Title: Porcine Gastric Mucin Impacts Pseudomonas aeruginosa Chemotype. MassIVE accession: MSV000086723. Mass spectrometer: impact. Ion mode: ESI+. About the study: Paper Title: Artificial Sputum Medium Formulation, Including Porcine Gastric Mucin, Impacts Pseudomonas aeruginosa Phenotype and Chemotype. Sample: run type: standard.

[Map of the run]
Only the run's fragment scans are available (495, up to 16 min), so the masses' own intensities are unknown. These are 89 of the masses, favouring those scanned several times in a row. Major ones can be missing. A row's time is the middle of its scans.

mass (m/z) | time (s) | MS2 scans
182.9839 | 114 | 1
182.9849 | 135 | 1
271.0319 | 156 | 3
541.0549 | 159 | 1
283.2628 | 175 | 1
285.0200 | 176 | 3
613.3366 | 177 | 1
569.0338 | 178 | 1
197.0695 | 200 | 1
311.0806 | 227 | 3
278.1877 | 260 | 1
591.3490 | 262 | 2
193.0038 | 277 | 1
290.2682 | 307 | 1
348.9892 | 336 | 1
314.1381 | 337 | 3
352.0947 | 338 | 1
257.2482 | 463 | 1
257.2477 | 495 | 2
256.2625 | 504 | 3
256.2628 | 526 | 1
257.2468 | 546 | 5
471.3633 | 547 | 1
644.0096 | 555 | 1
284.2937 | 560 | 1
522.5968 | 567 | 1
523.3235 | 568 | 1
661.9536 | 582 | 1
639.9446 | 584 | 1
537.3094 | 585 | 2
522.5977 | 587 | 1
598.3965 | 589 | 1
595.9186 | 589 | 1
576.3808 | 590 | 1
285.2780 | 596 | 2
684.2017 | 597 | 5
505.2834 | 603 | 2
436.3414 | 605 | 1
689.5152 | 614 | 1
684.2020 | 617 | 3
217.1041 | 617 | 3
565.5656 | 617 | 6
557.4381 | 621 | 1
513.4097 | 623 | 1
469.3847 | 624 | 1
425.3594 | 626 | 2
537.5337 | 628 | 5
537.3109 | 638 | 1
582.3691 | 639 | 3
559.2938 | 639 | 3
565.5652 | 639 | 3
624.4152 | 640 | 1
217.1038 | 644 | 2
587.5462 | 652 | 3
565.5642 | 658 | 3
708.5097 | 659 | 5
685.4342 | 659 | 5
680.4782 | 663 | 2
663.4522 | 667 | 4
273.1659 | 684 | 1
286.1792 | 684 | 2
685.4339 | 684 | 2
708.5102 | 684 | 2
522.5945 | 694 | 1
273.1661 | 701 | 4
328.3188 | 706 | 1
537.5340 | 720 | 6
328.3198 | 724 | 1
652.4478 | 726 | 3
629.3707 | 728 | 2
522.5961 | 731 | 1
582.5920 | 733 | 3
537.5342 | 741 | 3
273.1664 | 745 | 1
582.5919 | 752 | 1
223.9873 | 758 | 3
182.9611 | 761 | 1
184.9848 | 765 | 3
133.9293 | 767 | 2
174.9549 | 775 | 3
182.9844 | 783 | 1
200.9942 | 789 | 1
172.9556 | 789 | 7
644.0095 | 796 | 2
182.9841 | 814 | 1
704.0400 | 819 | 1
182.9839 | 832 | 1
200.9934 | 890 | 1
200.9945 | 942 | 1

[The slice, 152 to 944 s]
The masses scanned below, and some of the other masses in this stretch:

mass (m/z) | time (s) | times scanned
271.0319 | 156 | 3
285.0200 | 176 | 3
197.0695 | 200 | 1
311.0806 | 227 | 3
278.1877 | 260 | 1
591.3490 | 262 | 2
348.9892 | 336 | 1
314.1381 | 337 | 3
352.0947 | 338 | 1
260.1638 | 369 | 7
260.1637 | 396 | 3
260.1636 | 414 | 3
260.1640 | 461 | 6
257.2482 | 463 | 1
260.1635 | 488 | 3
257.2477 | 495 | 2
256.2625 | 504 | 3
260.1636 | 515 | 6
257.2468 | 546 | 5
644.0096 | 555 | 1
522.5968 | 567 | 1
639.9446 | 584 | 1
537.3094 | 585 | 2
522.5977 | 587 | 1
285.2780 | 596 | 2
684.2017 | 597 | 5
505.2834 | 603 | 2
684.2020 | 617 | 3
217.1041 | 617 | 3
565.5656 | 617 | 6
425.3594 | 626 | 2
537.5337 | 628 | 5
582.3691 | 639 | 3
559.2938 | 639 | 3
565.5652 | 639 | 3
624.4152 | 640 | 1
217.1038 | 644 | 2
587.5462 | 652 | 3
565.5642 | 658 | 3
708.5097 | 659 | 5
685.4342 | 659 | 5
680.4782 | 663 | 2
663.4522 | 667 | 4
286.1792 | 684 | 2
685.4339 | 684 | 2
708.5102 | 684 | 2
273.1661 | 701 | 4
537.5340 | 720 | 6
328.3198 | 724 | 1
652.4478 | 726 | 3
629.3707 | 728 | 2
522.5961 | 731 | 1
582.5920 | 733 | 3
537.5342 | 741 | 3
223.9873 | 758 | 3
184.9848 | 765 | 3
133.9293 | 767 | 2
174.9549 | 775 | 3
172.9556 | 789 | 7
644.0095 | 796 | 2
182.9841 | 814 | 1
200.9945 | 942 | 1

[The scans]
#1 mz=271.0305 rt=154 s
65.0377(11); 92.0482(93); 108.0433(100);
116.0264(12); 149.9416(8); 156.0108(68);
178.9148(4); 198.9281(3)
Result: [M+H]+ of sulfamethizole (C9H10N4O2S2); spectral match. Cc1nnc(NS(=O)(=O)c2ccc(N)cc2)s1. Class: Benzenoids / Benzene and substituted derivatives.
Assigned peaks: 156.0108: C6H6NO2S+ from *S(=O)(=O)c1ccc(N)cc1; 116.0264: C3H6N3S+; 108.0433: C6H6NO+; 92.0482: C6H6N+ from *c1ccc(N)cc1; 65.0377: C5H5+

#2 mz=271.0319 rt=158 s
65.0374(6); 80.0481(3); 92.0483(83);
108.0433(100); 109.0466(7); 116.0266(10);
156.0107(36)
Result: [M+H]+ of sulfamethizole (C9H10N4O2S2); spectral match. Cc1nnc(NS(=O)(=O)c2ccc(N)cc2)s1. Compound class: Benzene and substituted derivatives.
Assigned peaks: 156.0107: C6H6NO2S+ from *S(=O)(=O)c1ccc(N)cc1; 116.0266: C3H6N3S+; 108.0433: C6H6NO+; 92.0483: C6H6N+ from *c1ccc(N)cc1; 65.0374: C5H5+

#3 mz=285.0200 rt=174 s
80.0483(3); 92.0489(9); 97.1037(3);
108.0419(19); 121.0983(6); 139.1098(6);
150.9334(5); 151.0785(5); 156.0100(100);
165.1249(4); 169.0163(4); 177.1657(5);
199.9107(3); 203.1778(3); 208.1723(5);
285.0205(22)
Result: Tentative formulas, best first: C10H10ClN4O2S+, score 0.14. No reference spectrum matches.

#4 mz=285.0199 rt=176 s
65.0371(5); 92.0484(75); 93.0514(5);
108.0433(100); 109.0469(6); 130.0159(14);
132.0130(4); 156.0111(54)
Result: Level 2: Sulfachloropyridazine | C10H9ClN4O2S | [M+H]+ | Nc1ccc(S(=O)(=O)Nc2ccc(Cl)nn2)cc1. Compound class: Benzene and substituted derivatives.
Assigned peaks: 156.0111: C6H6NO2S+ from *S(=O)(=O)c1ccc(N)cc1; 130.0159: C4H5ClN3+ from *Nc1ccc(Cl)nn1; 108.0433: C6H6NO+; 92.0484: C6H6N+ from *c1ccc(N)cc1

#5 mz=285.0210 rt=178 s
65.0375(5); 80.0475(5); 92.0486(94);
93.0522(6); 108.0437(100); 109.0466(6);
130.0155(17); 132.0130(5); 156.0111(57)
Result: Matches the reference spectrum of Sulfachloropyridazine. Formula C10H9ClN4O2S, ion [M+H]+, structure Nc1ccc(S(=O)(=O)Nc2ccc(Cl)nn2)cc1. (Benzenoids > Benzene and substituted derivatives).
Assigned peaks: 156.0111: C6H6NO2S+ from *S(=O)(=O)c1ccc(N)cc1; 130.0155: C4H5ClN3+ from *Nc1ccc(Cl)nn1; 108.0437: C6H6NO+; 92.0486: C6H6N+ from *c1ccc(N)cc1; 65.0375: C5H5+

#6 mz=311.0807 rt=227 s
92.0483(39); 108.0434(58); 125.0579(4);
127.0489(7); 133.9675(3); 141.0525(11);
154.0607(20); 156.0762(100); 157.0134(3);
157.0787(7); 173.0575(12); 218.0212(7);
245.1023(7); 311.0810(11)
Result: Level 2: Sulfadimethoxine | C12H14N4O4S | [M+H]+ | COc1cc(NS(=O)(=O)c2ccc(N)cc2)nc(OC)n1. Class: Benzenoids / Benzene and substituted derivatives.
Assigned peaks: 311.0810: C12H15N4O4S+ (precursor); 245.1023: C12H13N4O2+ (H2O2S lost); 218.0212: C6H8N3O4S+ from *S(=O)(=O)Nc1cc(OC)nc(OC)n1; 173.0575: C9H7N3O+•; 156.0762: C6H10N3O2+ from *Nc1cc(OC)nc(OC)n1; 154.0607: C6H8N3O2+ from *Nc1cc(OC)nc(OC)n1; 141.0525: C5H7N3O2+•; 127.0489: C5H7N2O2+; 108.0434: C6H6NO+; 92.0483: C6H6N+ from *c1ccc(N)cc1

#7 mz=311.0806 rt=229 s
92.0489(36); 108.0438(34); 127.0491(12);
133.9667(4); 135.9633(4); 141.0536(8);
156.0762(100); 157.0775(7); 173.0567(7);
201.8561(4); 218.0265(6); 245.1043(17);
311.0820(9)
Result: [M+H]+ of C12H14N4O4S. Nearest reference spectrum Sulfadimethoxine, COc1cc(NS(=O)(=O)c2ccc(N)cc2)nc(OC)n1; the fit is partial, so an isomer is as likely. Belongs to Benzene and substituted derivatives.
Assigned peaks: 311.0820: C12H15N4O4S+ (precursor); 218.0265: C11H8NO2S+ (CH7N3O2 lost); 156.0762: C6H10N3O2+; 141.0536: C7H9O3+; 127.0491: C5H7N2O2+; 108.0438: C6H6NO+; 92.0489: C6H6N+

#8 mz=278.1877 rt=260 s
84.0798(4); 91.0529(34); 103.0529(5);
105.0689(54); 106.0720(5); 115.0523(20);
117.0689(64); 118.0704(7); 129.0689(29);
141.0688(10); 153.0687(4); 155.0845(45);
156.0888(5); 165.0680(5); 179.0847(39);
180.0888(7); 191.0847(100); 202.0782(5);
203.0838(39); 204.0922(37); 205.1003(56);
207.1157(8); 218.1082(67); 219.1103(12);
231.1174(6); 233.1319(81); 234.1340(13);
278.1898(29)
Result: Ion formula probably C20H24N+. This scan alone may not settle the call.
Assigned peaks: 278.1898: C20H24N+ (precursor); 233.1319: C18H17+ (C2H7N lost); 218.1082: C17H14+•; 207.1157: C16H15+ (C4H9N lost); 205.1003: C16H13+ (C4H11N lost); 204.0922: C16H12+•; 191.0847: C15H11+ (C5H13N lost); 179.0847: C14H11+ (C6H13N lost); 155.0845: C12H11+; 153.0687: C12H9+; 141.0688: C11H9+; 129.0689: C10H9+; 117.0689: C9H9+; 105.0689: C8H9+; 103.0529: C8H7+; 91.0529: C7H7+; 84.0798: C5H10N+

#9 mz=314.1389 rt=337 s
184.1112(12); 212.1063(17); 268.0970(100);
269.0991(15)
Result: Best structure, with high confidence: Coumarin 314, CCOC(=O)c1cc2cc3c4c(c2oc1=O)CCCN4CCC3 (C18H19NO4, [M+H]+). Class: Coumarins and derivatives.
Possible structures for C18H19NO4 [M+H]+ (probability): Coumarin 314, CCOC(=O)c1cc2cc3c4c(c2oc1=O)CCCN4CCC3 0.92; none of these 0.08
Assigned peaks: 268.0970: C16H14NO3+ (C2H6O lost); 212.1063: C14H14NO+; 184.1112: C13H14N+

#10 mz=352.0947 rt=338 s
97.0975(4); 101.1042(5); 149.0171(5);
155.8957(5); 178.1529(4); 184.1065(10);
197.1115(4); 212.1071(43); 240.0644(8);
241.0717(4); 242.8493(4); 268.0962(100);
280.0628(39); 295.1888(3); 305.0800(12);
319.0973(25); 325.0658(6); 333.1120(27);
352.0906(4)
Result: Comes out with scan 9, and together they fit one molecule, C18H19NO4, as [M+H]+ there and [M+K]+ here. [M+K]+ of C18H19NO4, probably Coumarin 314, CCOC(=O)c1cc2cc3c4c(c2oc1=O)CCCN4CCC3. Another ion of the same compound would help confirm this.
Assigned peaks: 352.0906: C18H19KNO4+ (precursor); 305.0800: C17H16KNO2+•; 268.0962: C16H14NO3+ from *C(=O)c1cc2cc3c4c(c2oc1=O)CCCN4CCC3; 240.0644: C14H10NO3+; 212.1071: C14H14NO+

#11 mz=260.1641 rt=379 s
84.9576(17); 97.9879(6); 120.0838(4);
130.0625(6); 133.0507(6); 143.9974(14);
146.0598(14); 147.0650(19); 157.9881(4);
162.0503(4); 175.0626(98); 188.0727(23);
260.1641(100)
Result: [M+H]+, C16H21NO2, CCCCCCCc1[nH]c2ccccc2c(=O)c1O, 2-heptyl-3-hydroxy-4(1H)-Quinolone [level 2]. Belongs to Organoheterocyclic compounds / Quinolines and derivatives.
Assigned peaks: 260.1641: C16H22NO2+ (precursor); 175.0626: C10H9NO2+•; 146.0598: C9H8NO+

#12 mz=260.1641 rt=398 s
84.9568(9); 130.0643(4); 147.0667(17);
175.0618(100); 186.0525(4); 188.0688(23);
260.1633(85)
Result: C16H21NO2, seen as [M+H]+. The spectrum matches 2-heptyl-3-hydroxy-4(1H)-Quinolone, Oc1c(CCCCCCC)[nH]c2ccccc2c1=O (MSI level 2). Compound class: Quinolines and derivatives.
Assigned peaks: 260.1633: C16H22NO2+ (precursor); 188.0688: C11H10NO2+ from *CCc1[nH]c2ccccc2c(=O)c1O; 175.0618: C10H9NO2+•; 147.0667: C9H9NO+•; 130.0643: C9H8N+

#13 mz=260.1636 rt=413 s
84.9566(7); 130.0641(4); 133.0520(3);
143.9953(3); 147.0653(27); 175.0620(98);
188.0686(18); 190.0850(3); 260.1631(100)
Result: Likely formula C16H21NO2 ([M+H]+, ion C16H22NO2+). This scan alone may not settle the call.
Possible structures for C16H21NO2 [M+H]+ (probability): 2-heptyl-3-hydroxy-4(1H)-Quinolone, CCCCCCCc1nc2ccccc2c(O)c1O 0.27; 3-hexyl-5-methoxy-2H-isoquinolin-1-one, CCCCCCc1cc2c(OC)cccc2c(=O)[nH]1 0.04; none of these 0.69
Assigned peaks: 260.1631: C16H22NO2+ (precursor); 188.0686: C11H10NO2+ (C5H12 lost); 175.0620: C10H9NO2+•; 130.0641: C9H8N+

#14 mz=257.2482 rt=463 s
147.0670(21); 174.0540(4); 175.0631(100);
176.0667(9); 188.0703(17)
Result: Ion formula probably C16H33O2+. This scan alone may not settle the call. Much of the strong signal is not assigned to this ion.

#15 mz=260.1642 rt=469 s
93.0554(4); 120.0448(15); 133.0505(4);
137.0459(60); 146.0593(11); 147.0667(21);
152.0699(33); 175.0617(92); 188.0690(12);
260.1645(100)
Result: Tentative: 2-heptyl-3-hydroxy-4(1H)-Quinolone (C16H21NO2, [M+H]+), C(C)CCCCCc1[nH]c2ccccc2c(=O)c1O, or a close isomer. Compound class: Organoheterocyclic compounds > Quinolines and derivatives.
Assigned peaks: 260.1645: C16H22NO2+ (precursor); 188.0690: C11H10NO2+ (C5H12 lost); 175.0617: C10H9NO2+•; 147.0667: C9H9NO+•; 146.0593: C9H8NO+

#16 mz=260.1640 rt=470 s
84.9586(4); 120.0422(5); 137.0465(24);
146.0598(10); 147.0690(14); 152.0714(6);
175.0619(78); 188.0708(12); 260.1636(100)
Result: Tentative: 2-heptyl-3-hydroxy-4(1H)-Quinolone (C16H21NO2, [M+H]+), CCCCCCCc1[nH]c2ccccc2c(=O)c1O, or a close isomer. (Quinolines and derivatives).
Assigned peaks: 260.1636: C16H22NO2+ (precursor); 188.0708: C11H10NO2+ (C5H12 lost); 175.0619: C10H9NO2+•; 146.0598: C9H8NO+

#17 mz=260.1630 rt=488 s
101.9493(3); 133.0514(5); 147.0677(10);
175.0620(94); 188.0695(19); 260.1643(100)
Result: C16H21NO2, seen as [M+H]+. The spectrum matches 2-heptyl-3-hydroxy-4(1H)-Quinolone, CCCCCCCc1[nH]c2ccccc2c(=O)c1O (MSI level 2). Belongs to Quinolines and derivatives.
Assigned peaks: 260.1643: C16H22NO2+ (precursor); 188.0695: C11H10NO2+ from *CCc1[nH]c2ccccc2c(=O)c1O; 175.0620: C10H9NO2+•; 147.0677: C9H9NO+•

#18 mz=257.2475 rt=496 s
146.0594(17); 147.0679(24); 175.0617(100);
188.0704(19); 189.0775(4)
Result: Ion formula probably C16H33O2+. This scan alone may not settle the call. Much of the strong signal is not assigned to this ion.

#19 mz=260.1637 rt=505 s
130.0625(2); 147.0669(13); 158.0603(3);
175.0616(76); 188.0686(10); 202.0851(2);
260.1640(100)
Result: Putatively 2-heptyl-3-hydroxy-4(1H)-Quinolone (C16H21NO2, [M+H]+): CCCCCCCc1[nH]c2ccccc2c(=O)c1O. Class: Organoheterocyclic compounds > Quinolines and derivatives.
Assigned peaks: 260.1640: C16H22NO2+ (precursor); 202.0851: C12H12NO2+ from *CCCc1[nH]c2ccccc2c(=O)c1O; 188.0686: C11H10NO2+ from *CCc1[nH]c2ccccc2c(=O)c1O; 175.0616: C10H9NO2+•; 158.0603: C10H8NO+; 147.0669: C9H9NO+•

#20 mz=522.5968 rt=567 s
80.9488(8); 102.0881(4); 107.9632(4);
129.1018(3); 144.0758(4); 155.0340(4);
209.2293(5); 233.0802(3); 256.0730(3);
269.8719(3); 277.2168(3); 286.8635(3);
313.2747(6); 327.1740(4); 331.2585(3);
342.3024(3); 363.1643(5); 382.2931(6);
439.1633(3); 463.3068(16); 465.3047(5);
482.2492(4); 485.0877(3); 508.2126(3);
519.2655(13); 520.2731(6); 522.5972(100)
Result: Ion formula probably C36H76N+.

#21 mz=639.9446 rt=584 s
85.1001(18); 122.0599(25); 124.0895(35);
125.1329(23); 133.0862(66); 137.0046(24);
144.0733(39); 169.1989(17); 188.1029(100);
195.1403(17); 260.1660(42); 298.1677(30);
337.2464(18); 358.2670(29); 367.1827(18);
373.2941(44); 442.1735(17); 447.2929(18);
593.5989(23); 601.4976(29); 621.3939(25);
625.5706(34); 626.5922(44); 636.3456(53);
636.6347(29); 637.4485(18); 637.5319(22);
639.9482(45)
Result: Small ions: 133.0862 C6H13O3+, 125.1329 C9H17+, 122.0599 C7H8NO+, 85.1001 C6H13+. Often a marker: 133.0862 (polyethylene glycol unit); isomers are possible. Formula: undetermined. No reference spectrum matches.

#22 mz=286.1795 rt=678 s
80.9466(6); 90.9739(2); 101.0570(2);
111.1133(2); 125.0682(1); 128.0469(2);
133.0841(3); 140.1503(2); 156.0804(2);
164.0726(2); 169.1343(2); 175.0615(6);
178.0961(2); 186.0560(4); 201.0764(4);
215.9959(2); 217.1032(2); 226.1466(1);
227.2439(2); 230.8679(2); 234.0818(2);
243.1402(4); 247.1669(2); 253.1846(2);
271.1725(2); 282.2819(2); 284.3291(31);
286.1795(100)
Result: Ion formula probably C18H24NO2+.

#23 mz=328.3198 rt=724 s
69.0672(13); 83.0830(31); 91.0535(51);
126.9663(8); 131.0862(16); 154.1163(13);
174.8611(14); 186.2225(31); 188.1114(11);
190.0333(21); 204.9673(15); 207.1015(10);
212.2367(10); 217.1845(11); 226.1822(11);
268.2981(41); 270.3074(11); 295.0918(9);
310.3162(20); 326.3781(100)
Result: Ion formula probably C20H42NO2+. Much of the strong signal is not assigned to this ion.

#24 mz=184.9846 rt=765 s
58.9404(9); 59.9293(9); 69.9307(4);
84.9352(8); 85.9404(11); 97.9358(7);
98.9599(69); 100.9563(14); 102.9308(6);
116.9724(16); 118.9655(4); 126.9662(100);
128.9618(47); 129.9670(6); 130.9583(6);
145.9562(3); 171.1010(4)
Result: Likely inorganic or metal-containing ion.

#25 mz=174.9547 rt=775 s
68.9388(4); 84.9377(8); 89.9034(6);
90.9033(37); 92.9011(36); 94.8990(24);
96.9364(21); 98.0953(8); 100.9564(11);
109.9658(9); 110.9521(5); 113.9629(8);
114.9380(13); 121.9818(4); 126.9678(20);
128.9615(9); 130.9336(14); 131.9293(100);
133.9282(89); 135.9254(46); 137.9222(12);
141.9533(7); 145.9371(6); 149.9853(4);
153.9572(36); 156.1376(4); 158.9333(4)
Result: Likely inorganic or metal-containing ion. This scan alone may not settle the call.

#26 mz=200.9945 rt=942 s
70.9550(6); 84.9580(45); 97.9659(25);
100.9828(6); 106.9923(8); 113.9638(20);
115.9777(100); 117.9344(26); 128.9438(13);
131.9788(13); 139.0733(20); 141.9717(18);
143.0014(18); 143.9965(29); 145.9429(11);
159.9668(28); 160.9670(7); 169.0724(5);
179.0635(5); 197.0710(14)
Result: Likely inorganic or metal-containing ion.

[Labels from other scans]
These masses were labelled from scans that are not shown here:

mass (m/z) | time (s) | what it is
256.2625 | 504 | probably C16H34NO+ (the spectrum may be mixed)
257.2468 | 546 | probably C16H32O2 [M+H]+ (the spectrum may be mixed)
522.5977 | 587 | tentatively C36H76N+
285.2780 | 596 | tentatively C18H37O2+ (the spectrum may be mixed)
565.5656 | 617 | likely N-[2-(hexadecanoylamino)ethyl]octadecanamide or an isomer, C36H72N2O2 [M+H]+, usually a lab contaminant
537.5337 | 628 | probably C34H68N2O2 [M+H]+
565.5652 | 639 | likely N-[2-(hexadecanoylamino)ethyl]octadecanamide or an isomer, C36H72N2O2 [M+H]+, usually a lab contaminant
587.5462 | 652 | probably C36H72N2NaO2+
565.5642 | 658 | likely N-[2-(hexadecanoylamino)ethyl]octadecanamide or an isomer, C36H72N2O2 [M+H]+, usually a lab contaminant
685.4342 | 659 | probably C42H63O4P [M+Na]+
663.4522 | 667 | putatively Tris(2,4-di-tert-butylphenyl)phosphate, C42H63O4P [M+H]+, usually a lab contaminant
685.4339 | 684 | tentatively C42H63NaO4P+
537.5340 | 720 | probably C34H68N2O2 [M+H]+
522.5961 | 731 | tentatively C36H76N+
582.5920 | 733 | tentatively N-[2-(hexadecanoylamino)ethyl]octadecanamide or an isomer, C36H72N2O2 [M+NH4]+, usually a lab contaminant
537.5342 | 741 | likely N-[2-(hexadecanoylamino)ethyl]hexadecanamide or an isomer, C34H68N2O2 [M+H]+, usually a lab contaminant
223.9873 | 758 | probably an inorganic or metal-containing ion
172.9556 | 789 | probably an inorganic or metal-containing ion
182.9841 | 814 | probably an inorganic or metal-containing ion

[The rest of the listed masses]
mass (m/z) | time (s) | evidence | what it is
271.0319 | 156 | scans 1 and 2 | putatively sulfamethizole, C9H10N4O2S2 [M+H]+, often an added standard
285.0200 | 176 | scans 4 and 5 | putatively Sulfachloropyridazine, C10H9ClN4O2S [M+H]+, often an added standard
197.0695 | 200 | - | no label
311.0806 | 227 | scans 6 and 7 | putatively Sulfadimethoxine, C12H14N4O4S [M+H]+, often an added standard
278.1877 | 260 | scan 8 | tentatively C20H24N+
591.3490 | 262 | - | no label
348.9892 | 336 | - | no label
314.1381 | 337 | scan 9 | Coumarin 314, C18H19NO4 [M+H]+, usually a lab contaminant
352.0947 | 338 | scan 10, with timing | probably [M+K]+ of the molecule that gives 314.1381 (Coumarin 314), usually a lab contaminant
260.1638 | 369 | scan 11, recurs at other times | putatively 2-heptyl-3-hydroxy-4(1H)-Quinolone, C16H21NO2 [M+H]+ (perhaps background, or a peak's tail)
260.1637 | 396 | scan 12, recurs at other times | putatively 2-heptyl-3-hydroxy-4(1H)-Quinolone, C16H21NO2 [M+H]+ (perhaps background, or a peak's tail)
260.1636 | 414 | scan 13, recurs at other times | probably C16H21NO2 [M+H]+ (perhaps background, or a peak's tail)
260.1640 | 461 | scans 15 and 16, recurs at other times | tentatively 2-heptyl-3-hydroxy-4(1H)-Quinolone or an isomer, C16H21NO2 [M+H]+ (perhaps background, or a peak's tail)
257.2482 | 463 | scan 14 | tentatively C16H33O2+ (the spectrum may be mixed)
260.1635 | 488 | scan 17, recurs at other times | putatively 2-heptyl-3-hydroxy-4(1H)-Quinolone, C16H21NO2 [M+H]+ (perhaps background, or a peak's tail)
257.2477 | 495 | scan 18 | tentatively C16H33O2+ (the spectrum may be mixed)
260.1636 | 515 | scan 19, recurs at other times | putatively 2-heptyl-3-hydroxy-4(1H)-Quinolone, C16H21NO2 [M+H]+ (perhaps background, or a peak's tail)
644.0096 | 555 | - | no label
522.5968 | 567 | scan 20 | tentatively C36H76N+
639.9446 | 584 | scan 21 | no label
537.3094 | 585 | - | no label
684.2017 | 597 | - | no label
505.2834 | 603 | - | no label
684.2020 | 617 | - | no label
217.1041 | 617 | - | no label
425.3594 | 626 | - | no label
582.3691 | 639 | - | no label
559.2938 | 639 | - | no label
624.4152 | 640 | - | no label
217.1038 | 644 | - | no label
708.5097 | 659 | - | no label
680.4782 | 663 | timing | probably [M+NH4]+ of the molecule that gives 663.4522 (putatively Tris(2,4-di-tert-butylphenyl)phosphate), usually a lab contaminant
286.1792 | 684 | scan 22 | tentatively C18H24NO2+
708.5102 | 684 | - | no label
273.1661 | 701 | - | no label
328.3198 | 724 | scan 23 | tentatively C20H42NO2+ (the spectrum may be mixed)
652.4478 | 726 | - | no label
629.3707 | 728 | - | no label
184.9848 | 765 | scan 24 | probably an inorganic or metal-containing ion
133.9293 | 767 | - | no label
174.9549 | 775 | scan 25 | probably an inorganic or metal-containing ion
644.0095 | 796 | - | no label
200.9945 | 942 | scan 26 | probably an inorganic or metal-containing ion

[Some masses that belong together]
- At 337 s, 2 masses probably come from one molecule, Coumarin 314 (C18H19NO4), usually a lab contaminant: 314.1381 [M+H]+ and 352.0947 [M+K]+.
- At 667 s, 2 masses probably come from one molecule, putatively Tris(2,4-di-tert-butylphenyl)phosphate (C42H63O4P), usually a lab contaminant: 663.4522 [M+H]+ and 680.4782 [M+NH4]+.